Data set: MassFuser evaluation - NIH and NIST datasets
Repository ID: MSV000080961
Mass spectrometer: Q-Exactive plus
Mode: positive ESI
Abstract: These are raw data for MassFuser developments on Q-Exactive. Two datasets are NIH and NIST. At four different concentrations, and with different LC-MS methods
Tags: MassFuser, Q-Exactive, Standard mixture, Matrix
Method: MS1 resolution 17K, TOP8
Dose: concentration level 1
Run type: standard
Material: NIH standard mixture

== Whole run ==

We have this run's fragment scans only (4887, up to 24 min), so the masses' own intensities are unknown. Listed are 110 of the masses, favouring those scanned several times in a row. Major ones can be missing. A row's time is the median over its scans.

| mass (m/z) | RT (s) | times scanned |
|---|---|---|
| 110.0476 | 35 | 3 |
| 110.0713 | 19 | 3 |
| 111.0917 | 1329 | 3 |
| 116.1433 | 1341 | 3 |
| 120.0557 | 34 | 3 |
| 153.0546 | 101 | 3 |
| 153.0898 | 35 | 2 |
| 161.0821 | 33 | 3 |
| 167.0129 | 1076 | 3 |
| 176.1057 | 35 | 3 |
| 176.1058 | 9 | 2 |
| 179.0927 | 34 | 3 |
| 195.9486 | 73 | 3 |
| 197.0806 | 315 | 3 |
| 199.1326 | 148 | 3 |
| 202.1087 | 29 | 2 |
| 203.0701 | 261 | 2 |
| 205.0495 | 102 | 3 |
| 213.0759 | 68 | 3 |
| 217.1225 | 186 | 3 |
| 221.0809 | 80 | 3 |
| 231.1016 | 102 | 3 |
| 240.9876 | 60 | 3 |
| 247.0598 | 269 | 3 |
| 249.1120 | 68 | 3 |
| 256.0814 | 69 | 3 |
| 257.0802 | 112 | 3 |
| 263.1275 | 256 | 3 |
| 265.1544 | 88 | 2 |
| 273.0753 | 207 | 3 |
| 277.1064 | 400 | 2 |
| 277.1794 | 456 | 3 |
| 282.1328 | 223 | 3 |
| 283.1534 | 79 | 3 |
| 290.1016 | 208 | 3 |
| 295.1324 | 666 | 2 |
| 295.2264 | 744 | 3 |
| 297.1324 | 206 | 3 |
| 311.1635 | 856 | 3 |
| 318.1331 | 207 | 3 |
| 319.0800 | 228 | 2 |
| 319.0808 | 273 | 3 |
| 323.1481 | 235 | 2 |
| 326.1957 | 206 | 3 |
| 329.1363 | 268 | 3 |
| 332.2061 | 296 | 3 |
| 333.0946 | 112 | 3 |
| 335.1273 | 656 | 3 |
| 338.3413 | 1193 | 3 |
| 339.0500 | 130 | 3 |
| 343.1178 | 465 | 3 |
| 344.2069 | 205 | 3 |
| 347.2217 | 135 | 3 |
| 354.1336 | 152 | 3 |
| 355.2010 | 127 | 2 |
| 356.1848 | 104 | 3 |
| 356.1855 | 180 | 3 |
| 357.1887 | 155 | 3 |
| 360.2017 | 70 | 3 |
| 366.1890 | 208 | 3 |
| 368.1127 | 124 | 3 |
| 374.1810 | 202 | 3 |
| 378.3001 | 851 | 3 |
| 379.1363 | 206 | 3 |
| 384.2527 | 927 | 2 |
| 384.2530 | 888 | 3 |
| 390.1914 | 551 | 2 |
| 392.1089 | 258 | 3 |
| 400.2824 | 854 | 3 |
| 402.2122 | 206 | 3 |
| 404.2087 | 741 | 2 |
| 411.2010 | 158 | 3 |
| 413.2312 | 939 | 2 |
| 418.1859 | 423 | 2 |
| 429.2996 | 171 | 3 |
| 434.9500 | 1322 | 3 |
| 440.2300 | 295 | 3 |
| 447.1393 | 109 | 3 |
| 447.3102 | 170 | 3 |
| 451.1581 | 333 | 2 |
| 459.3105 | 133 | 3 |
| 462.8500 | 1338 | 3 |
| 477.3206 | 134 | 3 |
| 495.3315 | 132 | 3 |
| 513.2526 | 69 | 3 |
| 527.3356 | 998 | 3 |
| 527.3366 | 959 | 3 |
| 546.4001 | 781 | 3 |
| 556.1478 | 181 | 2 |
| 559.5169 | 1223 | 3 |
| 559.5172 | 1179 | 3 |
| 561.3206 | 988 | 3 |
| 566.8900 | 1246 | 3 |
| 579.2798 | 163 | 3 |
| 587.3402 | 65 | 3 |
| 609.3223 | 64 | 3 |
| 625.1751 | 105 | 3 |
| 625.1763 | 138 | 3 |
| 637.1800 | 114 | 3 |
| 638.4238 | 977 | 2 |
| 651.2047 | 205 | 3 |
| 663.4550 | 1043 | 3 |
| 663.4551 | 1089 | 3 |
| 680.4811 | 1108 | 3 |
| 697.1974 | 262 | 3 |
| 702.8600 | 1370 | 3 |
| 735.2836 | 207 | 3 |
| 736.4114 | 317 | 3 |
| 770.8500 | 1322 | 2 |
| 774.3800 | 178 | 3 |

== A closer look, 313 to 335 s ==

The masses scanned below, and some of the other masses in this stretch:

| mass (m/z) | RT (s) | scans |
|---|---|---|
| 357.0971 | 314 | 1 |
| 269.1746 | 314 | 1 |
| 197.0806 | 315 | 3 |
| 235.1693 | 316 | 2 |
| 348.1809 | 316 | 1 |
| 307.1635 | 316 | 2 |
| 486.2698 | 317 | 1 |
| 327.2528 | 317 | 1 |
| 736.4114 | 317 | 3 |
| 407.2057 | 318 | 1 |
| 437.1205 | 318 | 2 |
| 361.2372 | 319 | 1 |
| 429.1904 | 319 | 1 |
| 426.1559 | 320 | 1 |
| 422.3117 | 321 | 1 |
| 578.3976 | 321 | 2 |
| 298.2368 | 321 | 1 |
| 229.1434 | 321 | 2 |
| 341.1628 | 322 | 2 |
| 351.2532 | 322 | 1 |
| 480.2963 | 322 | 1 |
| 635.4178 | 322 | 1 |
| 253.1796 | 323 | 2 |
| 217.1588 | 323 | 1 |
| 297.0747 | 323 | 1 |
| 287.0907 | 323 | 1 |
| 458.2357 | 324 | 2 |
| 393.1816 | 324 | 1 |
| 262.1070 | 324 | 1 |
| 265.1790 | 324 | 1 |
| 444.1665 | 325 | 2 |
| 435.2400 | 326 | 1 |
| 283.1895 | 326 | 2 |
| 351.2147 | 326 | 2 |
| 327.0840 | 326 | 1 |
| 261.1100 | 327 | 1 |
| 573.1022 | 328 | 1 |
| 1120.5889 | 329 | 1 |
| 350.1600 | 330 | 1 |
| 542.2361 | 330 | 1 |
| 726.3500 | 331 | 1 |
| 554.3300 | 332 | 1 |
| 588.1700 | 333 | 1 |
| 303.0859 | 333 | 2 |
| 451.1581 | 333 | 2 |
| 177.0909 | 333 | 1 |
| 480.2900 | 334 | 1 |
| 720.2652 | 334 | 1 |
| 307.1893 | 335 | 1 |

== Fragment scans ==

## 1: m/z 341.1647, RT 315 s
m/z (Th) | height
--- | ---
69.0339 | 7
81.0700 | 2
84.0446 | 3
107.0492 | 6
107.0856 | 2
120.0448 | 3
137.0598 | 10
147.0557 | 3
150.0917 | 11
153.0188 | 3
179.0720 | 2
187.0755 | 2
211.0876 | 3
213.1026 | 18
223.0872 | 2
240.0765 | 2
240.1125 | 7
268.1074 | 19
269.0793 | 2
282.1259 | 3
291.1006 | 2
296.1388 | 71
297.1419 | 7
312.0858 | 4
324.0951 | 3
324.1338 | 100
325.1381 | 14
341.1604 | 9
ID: Low-mass fragments fit 150.0917 C9H12NO+, 69.0339 C4H5O+.

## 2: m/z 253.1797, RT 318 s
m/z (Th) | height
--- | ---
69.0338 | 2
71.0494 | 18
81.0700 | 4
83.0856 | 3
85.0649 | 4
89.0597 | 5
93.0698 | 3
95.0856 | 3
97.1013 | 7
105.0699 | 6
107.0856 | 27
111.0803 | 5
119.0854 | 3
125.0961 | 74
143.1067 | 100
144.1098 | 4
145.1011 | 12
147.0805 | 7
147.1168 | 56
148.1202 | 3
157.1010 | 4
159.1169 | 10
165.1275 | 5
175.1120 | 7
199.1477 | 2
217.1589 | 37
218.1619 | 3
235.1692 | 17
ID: Composition C15H25O3+; not identified further. Confidence 1.00.
Assigned peaks: 71.0494 C4H7O+; 85.0649 C5H9O+; 97.1013 C7H13+; 105.0699 C8H9+; 107.0856 C8H11+; 111.0803 C7H11O+; 125.0961 C8H13O+; 143.1067 C8H15O2+; 147.1168 C11H15+; 159.1169 C12H15+; 165.1275 C11H17O+ loss of C4H8O2; 175.1120 C12H15O+; 217.1589 C15H21O+ loss of 2 H2O; 235.1692 C15H23O2+ loss of H2O

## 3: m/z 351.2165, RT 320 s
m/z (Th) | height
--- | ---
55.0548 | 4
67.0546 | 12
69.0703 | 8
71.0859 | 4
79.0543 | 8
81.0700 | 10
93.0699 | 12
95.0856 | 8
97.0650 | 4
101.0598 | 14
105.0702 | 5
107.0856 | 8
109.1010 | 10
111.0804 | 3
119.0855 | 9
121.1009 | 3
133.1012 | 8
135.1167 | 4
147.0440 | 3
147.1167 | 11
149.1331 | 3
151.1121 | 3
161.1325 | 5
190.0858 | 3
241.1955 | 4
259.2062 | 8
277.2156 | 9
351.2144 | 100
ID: Neutral losses: C2H2O3 to 277.2156. Low-mass fragments fit 161.1325 C12H17+, 151.1121 C10H15O+, 149.1331 C11H17+, 147.1167 C11H15+, 135.1167 C10H15+, 133.1012 C10H13+, 121.1009 C9H13+, 119.0855 C9H11+, 109.1010 C8H13+, 107.0856 C8H11+, 105.0702 C8H9+, 101.0598 C5H9O2+, 97.0650 C6H9O+, 95.0856 C7H11+, 93.0699 C7H9+, 81.0700 C6H9+, 79.0543 C6H7+, 71.0859 C5H11+, 69.0703 C5H9+, 67.0546 C5H7+, 55.0548 C4H7+.

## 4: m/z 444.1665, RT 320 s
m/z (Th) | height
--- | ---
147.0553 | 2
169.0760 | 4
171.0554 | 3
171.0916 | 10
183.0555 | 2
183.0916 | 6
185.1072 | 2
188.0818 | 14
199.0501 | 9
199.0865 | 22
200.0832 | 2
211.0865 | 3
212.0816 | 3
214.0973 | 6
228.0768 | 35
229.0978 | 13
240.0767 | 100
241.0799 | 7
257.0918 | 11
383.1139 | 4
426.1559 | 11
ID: Ion C24H22N5O4+, likely [M+H]+ of C24H21N5O4; structure open. Confidence 0.98.
Assigned peaks: 171.0916 C11H11N2+; 183.0916 C12H11N2+; 188.0818 C10H10N3O+; 199.0501 C11H7N2O2+; 199.0865 C12H11N2O+; 214.0973 C12H12N3O+; 228.0768 C12H10N3O2+; 229.0978 C13H13N2O2+; 240.0767 C13H10N3O2+; 257.0918 C14H13N2O3+; 383.1139 C22H15N4O3+ loss of C2H7NO; 426.1559 C24H20N5O3+ loss of H2O

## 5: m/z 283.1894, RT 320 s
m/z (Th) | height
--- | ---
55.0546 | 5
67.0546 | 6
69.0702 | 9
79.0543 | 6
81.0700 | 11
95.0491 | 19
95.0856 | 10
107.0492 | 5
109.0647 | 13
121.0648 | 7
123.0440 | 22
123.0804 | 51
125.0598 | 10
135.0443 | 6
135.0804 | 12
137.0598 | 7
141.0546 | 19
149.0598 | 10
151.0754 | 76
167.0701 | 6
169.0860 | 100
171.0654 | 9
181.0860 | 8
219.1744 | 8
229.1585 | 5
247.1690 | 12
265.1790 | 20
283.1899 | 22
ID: Composition C16H27O4+; not identified further. Confidence 1.00.
Assigned peaks: 55.0546 C4H7+; 67.0546 C5H7+; 69.0702 C5H9+; 79.0543 C6H7+; 81.0700 C6H9+; 95.0491 C6H7O+; 95.0856 C7H11+; 107.0492 C7H7O+; 109.0647 C7H9O+; 121.0648 C8H9O+; 123.0440 C7H7O2+; 123.0804 C8H11O+; 125.0598 C7H9O2+; 135.0443 C8H7O2+; 135.0804 C9H11O+; 137.0598 C8H9O2+; 141.0546 C7H9O3+; 149.0598 C9H9O2+; 151.0754 C9H11O2+; 167.0701 C9H11O3+; 169.0860 C9H13O3+; 171.0654 C8H11O4+; 181.0860 C10H13O3+; 219.1744 C15H23O+ loss of CH2O2 + H2O; 229.1585 C16H21O+ loss of 3 H2O; 247.1690 C16H23O2+ loss of 2 H2O; 265.1790 C16H25O3+ loss of H2O; 283.1899 C16H27O4+ (precursor)

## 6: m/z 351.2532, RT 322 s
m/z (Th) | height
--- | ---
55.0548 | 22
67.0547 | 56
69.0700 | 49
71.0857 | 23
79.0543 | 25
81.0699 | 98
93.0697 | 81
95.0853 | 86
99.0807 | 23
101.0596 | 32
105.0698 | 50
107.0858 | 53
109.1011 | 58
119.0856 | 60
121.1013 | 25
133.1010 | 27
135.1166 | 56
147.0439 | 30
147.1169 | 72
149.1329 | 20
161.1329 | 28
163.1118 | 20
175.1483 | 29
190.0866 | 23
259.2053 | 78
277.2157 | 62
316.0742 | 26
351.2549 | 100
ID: A weak lead: MG 18:3;O, C21H36O5, [M+H-H2O]+. Confidence 0.63.
Assigned peaks: 55.0548 C4H7+; 67.0547 C5H7+; 69.0700 C5H9+; 71.0857 C5H11+; 79.0543 C6H7+; 81.0699 C6H9+; 93.0697 C7H9+; 95.0853 C7H11+; 99.0807 C6H11O+; 101.0596 C5H9O2+; 105.0698 C8H9+; 107.0858 C8H11+; 109.1011 C8H13+; 119.0856 C9H11+; 121.1013 C9H13+; 133.1010 C10H13+; 135.1166 C10H15+; 147.0439 C9H7O2+; 147.1169 C11H15+; 149.1329 C11H17+; 161.1329 C12H17+; 163.1118 C11H15O+; 175.1483 C13H19+; 259.2053 C18H27O+ loss of C3H8O3; 277.2157 C18H29O2+ loss of C3H6O2; 351.2549 C21H35O4+ (precursor)

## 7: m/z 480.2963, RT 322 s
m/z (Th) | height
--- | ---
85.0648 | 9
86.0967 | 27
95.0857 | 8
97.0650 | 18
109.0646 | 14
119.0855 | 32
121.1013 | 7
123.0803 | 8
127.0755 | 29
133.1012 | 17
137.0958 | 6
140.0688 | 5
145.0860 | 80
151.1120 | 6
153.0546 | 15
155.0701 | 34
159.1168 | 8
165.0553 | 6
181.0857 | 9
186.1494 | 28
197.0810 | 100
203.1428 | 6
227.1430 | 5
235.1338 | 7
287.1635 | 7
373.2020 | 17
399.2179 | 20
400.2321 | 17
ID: Composition C26H42NO7+; not identified further. Confidence 0.96.
Assigned peaks: 85.0648 C5H9O+; 95.0857 C7H11+; 97.0650 C6H9O+; 109.0646 C7H9O+; 119.0855 C9H11+; 121.1013 C9H13+; 123.0803 C8H11O+; 127.0755 C7H11O2+; 133.1012 C10H13+; 137.0958 C9H13O+; 145.0860 C7H13O3+; 151.1120 C10H15O+; 153.0546 C8H9O3+; 155.0701 C8H11O3+; 159.1168 C12H15+; 165.0553 C9H9O3+; 181.0857 C10H13O3+; 186.1494 C10H20NO2+; 197.0810 C10H13O4+; 203.1428 C14H19O+; 227.1430 C16H19O+; 235.1338 C14H19O3+; 287.1635 C18H23O3+; 399.2179 C24H31O5+; 400.2321 C20H34NO7+ loss of C6H8

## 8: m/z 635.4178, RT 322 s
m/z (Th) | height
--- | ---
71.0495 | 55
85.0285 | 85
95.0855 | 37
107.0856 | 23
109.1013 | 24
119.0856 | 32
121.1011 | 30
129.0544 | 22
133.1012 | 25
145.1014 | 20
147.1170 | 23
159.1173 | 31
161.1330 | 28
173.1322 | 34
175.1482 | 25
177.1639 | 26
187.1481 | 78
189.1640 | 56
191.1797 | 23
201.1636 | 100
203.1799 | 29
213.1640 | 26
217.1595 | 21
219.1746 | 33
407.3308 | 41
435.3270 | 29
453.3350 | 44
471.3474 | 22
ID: Ion C36H59O9+, likely [M+H]+ of C36H58O9; structure open. Confidence 0.95. Class: Prenol lipids.
Chance of each structure for C36H58O9 [M+H]+: 0.11 CC1OC(OC2C(O)CC3(C)C(CCC4(C)C3CC=C3C5CC(C)(C)CCC5(C(=O)O)CCC34C)C2(C)CO)C(O)C(O)C1O (in silico); 0.89 other
Assigned peaks: 71.0495 C4H7O+; 85.0285 C4H5O2+; 95.0855 C7H11+; 107.0856 C8H11+; 109.1013 C8H13+; 119.0856 C9H11+; 121.1011 C9H13+; 129.0544 C6H9O3+; 133.1012 C10H13+; 145.1014 C11H13+; 147.1170 C11H15+; 159.1173 C12H15+; 161.1330 C12H17+; 173.1322 C13H17+; 175.1482 C13H19+; 177.1639 C13H21+; 187.1481 C14H19+; 189.1640 C14H21+; 191.1797 C14H23+; 201.1636 C15H21+; 203.1799 C15H23+; 213.1640 C16H21+; 217.1595 C15H21O+; 219.1746 C15H23O+; 407.3308 C29H43O+; 453.3350 C30H45O3+; 471.3474 C30H47O4+

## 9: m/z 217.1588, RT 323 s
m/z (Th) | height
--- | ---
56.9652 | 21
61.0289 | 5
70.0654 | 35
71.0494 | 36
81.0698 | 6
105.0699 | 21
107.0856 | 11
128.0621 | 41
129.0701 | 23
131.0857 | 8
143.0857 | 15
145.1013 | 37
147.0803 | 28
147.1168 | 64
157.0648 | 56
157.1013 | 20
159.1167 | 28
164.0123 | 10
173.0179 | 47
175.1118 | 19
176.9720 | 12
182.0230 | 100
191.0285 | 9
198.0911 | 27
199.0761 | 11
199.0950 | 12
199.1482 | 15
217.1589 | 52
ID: Neutral losses: H2O to 199.1482, C3H6 to 175.1118. Low-mass fragments fit 159.1167 C12H15+, 157.1013 C12H13+, 147.1168 C11H15+, 145.1013 C11H13+, 143.0857 C11H11+, 131.0857 C10H11+, 129.0701 C10H9+, 107.0856 C8H11+, 105.0699 C8H9+, 81.0698 C6H9+, 71.0494 C4H7O+.

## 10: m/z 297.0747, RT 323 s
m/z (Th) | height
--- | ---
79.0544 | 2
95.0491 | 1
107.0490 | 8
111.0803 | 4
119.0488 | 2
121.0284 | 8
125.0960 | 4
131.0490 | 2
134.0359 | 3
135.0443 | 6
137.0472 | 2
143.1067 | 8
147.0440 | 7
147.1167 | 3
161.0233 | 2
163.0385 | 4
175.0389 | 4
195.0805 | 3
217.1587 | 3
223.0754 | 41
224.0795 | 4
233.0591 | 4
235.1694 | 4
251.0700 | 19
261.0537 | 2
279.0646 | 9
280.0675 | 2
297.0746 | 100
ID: Ion C17H13O5+, likely [M+H]+ of C17H12O5; structure open. Confidence 0.72.
Assigned peaks: 79.0544 C6H7+; 107.0490 C7H7O+; 119.0488 C8H7O+; 121.0284 C7H5O2+; 131.0490 C9H7O+; 135.0443 C8H7O2+; 147.0440 C9H7O2+; 161.0233 C9H5O3+; 163.0385 C9H7O3+; 175.0389 C10H7O3+; 195.0805 C14H11O+; 223.0754 C15H11O2+ loss of C2H2O3; 233.0591 C16H9O2+ loss of CH2O2 + H2O; 251.0700 C16H11O3+ loss of CH2O2; 261.0537 C17H9O3+ loss of 2 H2O; 279.0646 C17H11O4+ loss of H2O; 297.0746 C17H13O5+ (precursor)

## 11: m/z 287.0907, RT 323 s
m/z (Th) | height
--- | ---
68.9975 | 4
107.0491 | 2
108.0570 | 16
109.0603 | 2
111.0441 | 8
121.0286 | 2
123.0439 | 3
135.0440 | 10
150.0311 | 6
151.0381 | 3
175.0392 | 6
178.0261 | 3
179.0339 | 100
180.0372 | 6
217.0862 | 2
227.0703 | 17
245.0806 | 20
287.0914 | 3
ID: Ion C16H15O5+, likely [M+H]+ of C16H14O5; structure open. Confidence 0.74.
Chance of each structure for C16H14O5 [M+H]+: 0.12 5,7-dihydroxy-4-(4-methoxyphenyl)-3,4-dihydrochromen-2-one, COc1ccc(C2CC(=O)Oc3cc(O)cc(O)c32)cc1; 0.88 other
Assigned peaks: 68.9975 C3HO2+; 108.0570 C7H8O+•; 111.0441 C6H7O2+; 135.0440 C8H7O2+; 175.0392 C10H7O3+; 179.0339 C9H7O4+; 227.0703 C14H11O3+ loss of C2H4O2; 245.0806 C14H13O4+ loss of C2H2O; 287.0914 C16H15O5+ (precursor)

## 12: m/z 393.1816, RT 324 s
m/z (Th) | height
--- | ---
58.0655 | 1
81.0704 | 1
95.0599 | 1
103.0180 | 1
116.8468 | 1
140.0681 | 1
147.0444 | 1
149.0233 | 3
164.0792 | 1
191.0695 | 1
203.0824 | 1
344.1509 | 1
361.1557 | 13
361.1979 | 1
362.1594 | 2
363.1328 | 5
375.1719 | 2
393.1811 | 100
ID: Formula candidates: C23H25N2O4+, score 0.64. Top candidate: [M+H]+ of C23H24N2O4. If C23H25N2O4+: peaks explained: 375.1719 C23H23N2O3+, 363.1328 C21H19N2O4+, 361.1557 C22H21N2O3+, 203.0824 C11H11N2O2+, 191.0695 C11H11O3+, 149.0233 C8H5O3+, 147.0444 C9H7O2+, 95.0599 C5H7N2+, 81.0704 C6H9+, 58.0655 C3H8N+. Neutral losses: H2O to 375.1719, CH4O to 361.1557.

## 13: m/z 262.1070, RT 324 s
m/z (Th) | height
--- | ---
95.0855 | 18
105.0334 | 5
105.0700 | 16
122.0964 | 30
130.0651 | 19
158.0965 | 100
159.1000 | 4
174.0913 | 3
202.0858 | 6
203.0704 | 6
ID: Composition C14H16NO4+; not identified further. Confidence 0.97.
Assigned peaks: 95.0855 C7H11+; 105.0334 C7H5O+; 105.0700 C8H9+; 122.0964 C8H12N+; 130.0651 C9H8N+; 158.0965 C11H12N+; 202.0858 C12H12NO2+ loss of C2H4O2; 203.0704 C12H11O3+ loss of C2H5NO

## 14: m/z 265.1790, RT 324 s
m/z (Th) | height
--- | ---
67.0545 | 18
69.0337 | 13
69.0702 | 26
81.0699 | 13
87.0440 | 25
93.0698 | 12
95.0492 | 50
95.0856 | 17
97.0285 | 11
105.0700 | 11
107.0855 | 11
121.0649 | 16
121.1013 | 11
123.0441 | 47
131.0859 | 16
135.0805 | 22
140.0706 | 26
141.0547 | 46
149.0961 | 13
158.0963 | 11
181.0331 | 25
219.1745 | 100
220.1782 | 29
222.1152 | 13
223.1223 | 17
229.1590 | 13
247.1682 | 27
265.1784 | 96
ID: Composition C16H25O3+; not identified further. Confidence 1.00.
Assigned peaks: 67.0545 C5H7+; 69.0337 C4H5O+; 69.0702 C5H9+; 81.0699 C6H9+; 87.0440 C4H7O2+; 93.0698 C7H9+; 95.0492 C6H7O+; 95.0856 C7H11+; 97.0285 C5H5O2+; 105.0700 C8H9+; 107.0855 C8H11+; 121.0649 C8H9O+; 121.1013 C9H13+; 123.0441 C7H7O2+; 131.0859 C10H11+; 135.0805 C9H11O+; 141.0547 C7H9O3+; 149.0961 C10H13O+; 219.1745 C15H23O+ loss of CH2O2; 229.1590 C16H21O+ loss of 2 H2O; 247.1682 C16H23O2+ loss of H2O; 265.1784 C16H25O3+ (precursor)

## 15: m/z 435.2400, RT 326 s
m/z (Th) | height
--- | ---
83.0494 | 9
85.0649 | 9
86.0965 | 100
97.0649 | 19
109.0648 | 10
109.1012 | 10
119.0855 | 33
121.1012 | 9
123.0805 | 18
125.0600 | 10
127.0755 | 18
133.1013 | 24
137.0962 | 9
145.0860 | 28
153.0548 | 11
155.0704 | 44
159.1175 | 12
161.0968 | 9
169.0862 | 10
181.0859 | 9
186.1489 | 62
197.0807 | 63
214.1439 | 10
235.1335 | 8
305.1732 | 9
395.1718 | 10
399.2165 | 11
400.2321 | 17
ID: Low-mass fragments fit 159.1175 C12H15+, 155.0704 C8H11O3+, 153.0548 C8H9O3+, 137.0962 C9H13O+, 133.1013 C10H13+, 127.0755 C7H11O2+, 125.0600 C7H9O2+, 123.0805 C8H11O+, 121.1012 C9H13+, 119.0855 C9H11+, 109.1012 C8H13+, 97.0649 C6H9O+, 86.0965 C5H12N+, 85.0649 C5H9O+, 83.0494 C5H7O+.

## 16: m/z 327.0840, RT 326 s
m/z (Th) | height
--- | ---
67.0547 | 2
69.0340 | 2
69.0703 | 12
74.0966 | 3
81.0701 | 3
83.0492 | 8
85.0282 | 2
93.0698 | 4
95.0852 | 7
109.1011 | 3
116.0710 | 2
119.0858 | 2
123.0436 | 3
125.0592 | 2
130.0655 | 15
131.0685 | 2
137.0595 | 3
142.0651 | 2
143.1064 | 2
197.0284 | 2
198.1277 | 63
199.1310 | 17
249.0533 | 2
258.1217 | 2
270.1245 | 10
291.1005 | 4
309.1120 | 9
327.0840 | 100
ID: Low-mass fragments fit 130.0655 C9H8N+, 109.1011 C8H13+, 95.0852 C7H11+, 93.0698 C7H9+, 83.0492 C5H7O+, 74.0966 C4H12N+, 69.0703 C5H9+.

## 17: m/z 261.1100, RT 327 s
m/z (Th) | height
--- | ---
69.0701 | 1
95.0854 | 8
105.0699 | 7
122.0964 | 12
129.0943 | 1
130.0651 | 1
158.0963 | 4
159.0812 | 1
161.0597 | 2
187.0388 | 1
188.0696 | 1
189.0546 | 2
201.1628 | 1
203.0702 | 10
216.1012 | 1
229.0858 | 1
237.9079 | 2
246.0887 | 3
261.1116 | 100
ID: Reads as inorganic or metal-containing ion. A better scan would help confirm this. Confidence 0.72.

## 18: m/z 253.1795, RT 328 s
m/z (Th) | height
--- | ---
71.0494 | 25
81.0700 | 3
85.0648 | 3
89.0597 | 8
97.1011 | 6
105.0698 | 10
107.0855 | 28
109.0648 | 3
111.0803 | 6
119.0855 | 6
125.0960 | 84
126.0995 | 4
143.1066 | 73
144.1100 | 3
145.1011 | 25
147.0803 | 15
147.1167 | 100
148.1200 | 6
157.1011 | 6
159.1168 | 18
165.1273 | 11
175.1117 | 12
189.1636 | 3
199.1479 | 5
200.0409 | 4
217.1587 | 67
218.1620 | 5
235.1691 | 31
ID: Composition C15H25O3+; not identified further. Confidence 1.00.
Assigned peaks: 71.0494 C4H7O+; 97.1011 C7H13+; 105.0698 C8H9+; 107.0855 C8H11+; 111.0803 C7H11O+; 119.0855 C9H11+; 125.0960 C8H13O+; 143.1066 C8H15O2+; 147.1167 C11H15+; 157.1011 C12H13+; 159.1168 C12H15+; 165.1273 C11H17O+ loss of C4H8O2; 175.1117 C12H15O+; 199.1479 C15H19+ loss of 3 H2O; 217.1587 C15H21O+ loss of 2 H2O; 235.1691 C15H23O2+ loss of H2O

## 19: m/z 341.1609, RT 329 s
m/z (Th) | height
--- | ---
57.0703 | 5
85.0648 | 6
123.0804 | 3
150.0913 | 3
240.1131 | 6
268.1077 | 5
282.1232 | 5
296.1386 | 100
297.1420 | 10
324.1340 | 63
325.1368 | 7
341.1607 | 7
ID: Ion formula probably C18H21N4O3+. Confidence 0.63.
Assigned peaks: 57.0703 C4H9+; 85.0648 C5H9O+; 240.1131 C14H14N3O+; 268.1077 C15H14N3O2+ loss of C3H7NO; 282.1232 C16H16N3O2+ loss of C2H5NO; 296.1386 C17H18N3O2+ loss of CH3NO; 324.1340 C18H18N3O3+ loss of NH3; 341.1607 C18H21N4O3+ (precursor)

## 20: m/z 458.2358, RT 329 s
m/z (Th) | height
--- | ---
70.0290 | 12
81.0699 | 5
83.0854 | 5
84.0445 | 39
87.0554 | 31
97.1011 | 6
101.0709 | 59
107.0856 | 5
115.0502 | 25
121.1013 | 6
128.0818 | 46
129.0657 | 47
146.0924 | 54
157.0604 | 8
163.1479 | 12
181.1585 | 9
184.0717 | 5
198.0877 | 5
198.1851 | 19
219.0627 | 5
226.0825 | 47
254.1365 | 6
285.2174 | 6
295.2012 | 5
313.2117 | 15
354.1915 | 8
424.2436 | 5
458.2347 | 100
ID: Low-mass fragments fit 163.1479 C12H19+, 157.0604 C6H9N2O3+, 129.0657 C5H9N2O2+, 128.0818 C5H10N3O+, 121.1013 C9H13+, 115.0502 C4H7N2O2+, 107.0856 C8H11+, 101.0709 C4H9N2O+, 97.1011 C7H13+, 87.0554 C3H7N2O+, 84.0445 C4H6NO+, 83.0854 C6H11+, 81.0699 C6H9+, 70.0290 C3H4NO+.

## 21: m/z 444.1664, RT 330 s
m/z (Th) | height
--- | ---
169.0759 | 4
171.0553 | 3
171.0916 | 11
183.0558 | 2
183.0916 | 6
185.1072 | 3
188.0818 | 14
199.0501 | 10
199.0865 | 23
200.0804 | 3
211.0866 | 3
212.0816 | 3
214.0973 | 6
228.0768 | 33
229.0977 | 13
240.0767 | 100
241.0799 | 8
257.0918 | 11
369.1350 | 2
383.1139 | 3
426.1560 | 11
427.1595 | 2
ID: Composition C24H22N5O4+; not identified further. Confidence 1.00. Class: Diazanaphthalenes.
Assigned peaks: 171.0916 C11H11N2+; 183.0916 C12H11N2+; 188.0818 C10H10N3O+; 199.0501 C11H7N2O2+; 199.0865 C12H11N2O+; 214.0973 C12H12N3O+; 228.0768 C12H10N3O2+; 229.0977 C13H13N2O2+; 240.0767 C13H10N3O2+; 257.0918 C14H13N2O3+; 426.1560 C24H20N5O3+ loss of H2O

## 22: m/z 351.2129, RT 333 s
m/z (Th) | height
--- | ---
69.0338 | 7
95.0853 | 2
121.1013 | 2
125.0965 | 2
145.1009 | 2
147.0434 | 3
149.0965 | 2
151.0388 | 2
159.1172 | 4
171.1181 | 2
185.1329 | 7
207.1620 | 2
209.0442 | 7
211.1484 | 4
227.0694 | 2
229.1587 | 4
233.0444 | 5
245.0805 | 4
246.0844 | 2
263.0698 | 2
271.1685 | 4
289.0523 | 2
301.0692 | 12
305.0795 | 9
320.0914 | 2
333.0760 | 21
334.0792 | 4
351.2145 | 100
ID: Low-mass fragments fit 159.1172 C12H15+, 149.0965 C10H13O+, 145.1009 C11H13+, 125.0965 C8H13O+, 121.1013 C9H13+, 95.0853 C7H11+, 69.0338 C4H5O+.

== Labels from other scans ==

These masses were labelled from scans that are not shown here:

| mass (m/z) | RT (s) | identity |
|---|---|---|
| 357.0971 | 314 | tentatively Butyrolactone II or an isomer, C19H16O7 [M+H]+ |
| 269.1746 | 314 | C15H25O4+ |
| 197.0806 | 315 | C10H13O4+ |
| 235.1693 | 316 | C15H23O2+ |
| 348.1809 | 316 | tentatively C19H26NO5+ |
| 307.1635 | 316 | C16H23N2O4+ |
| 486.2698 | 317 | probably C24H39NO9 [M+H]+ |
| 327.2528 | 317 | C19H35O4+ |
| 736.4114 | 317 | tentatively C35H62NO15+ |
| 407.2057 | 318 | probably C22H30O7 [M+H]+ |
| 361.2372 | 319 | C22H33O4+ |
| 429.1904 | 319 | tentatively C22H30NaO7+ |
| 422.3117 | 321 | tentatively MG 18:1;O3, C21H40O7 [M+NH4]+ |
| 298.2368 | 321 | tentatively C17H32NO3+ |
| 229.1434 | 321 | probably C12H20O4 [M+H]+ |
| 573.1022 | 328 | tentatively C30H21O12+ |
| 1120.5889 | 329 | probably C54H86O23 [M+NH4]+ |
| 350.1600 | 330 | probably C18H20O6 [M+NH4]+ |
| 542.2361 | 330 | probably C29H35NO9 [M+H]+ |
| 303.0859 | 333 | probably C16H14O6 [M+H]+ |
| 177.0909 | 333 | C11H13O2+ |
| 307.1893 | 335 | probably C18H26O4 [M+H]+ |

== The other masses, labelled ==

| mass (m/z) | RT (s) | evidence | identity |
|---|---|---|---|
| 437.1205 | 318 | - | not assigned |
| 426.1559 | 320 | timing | probably [M+H-H2O]+ of the molecule that gives 444.1665 (C24H21N5O4) |
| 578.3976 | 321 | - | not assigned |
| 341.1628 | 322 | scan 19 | tentatively C18H21N4O3+ |
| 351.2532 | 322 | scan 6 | tentatively MG 18:3;O, C21H36O5 [M+H-H2O]+ |
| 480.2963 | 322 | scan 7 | C26H42NO7+ |
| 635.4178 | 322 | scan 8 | probably C36H58O9 [M+H]+ |
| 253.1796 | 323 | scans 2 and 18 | C15H25O3+ |
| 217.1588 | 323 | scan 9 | not assigned |
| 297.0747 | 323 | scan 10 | probably C17H12O5 [M+H]+ |
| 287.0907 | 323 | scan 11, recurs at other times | probably C16H14O5 [M+H]+ (perhaps background, or a peak's tail) |
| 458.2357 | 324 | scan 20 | not assigned |
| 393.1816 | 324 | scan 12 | not assigned |
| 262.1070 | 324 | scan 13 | C14H16NO4+ |
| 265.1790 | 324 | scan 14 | C16H25O3+ |
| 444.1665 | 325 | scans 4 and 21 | probably C24H21N5O4 [M+H]+ |
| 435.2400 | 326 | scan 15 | not assigned |
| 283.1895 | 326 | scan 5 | C16H27O4+ |
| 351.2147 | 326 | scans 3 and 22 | not assigned |
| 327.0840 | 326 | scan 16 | not assigned |
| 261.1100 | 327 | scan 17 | probably an inorganic or metal-containing ion |
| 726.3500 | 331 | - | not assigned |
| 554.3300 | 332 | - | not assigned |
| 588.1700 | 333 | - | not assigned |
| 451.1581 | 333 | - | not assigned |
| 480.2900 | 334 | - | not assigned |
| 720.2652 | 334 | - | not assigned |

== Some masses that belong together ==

- At 325 s, 2 masses probably come from one molecule, C24H21N5O4: 444.1665 [M+H]+ and 426.1559 [M+H-H2O]+.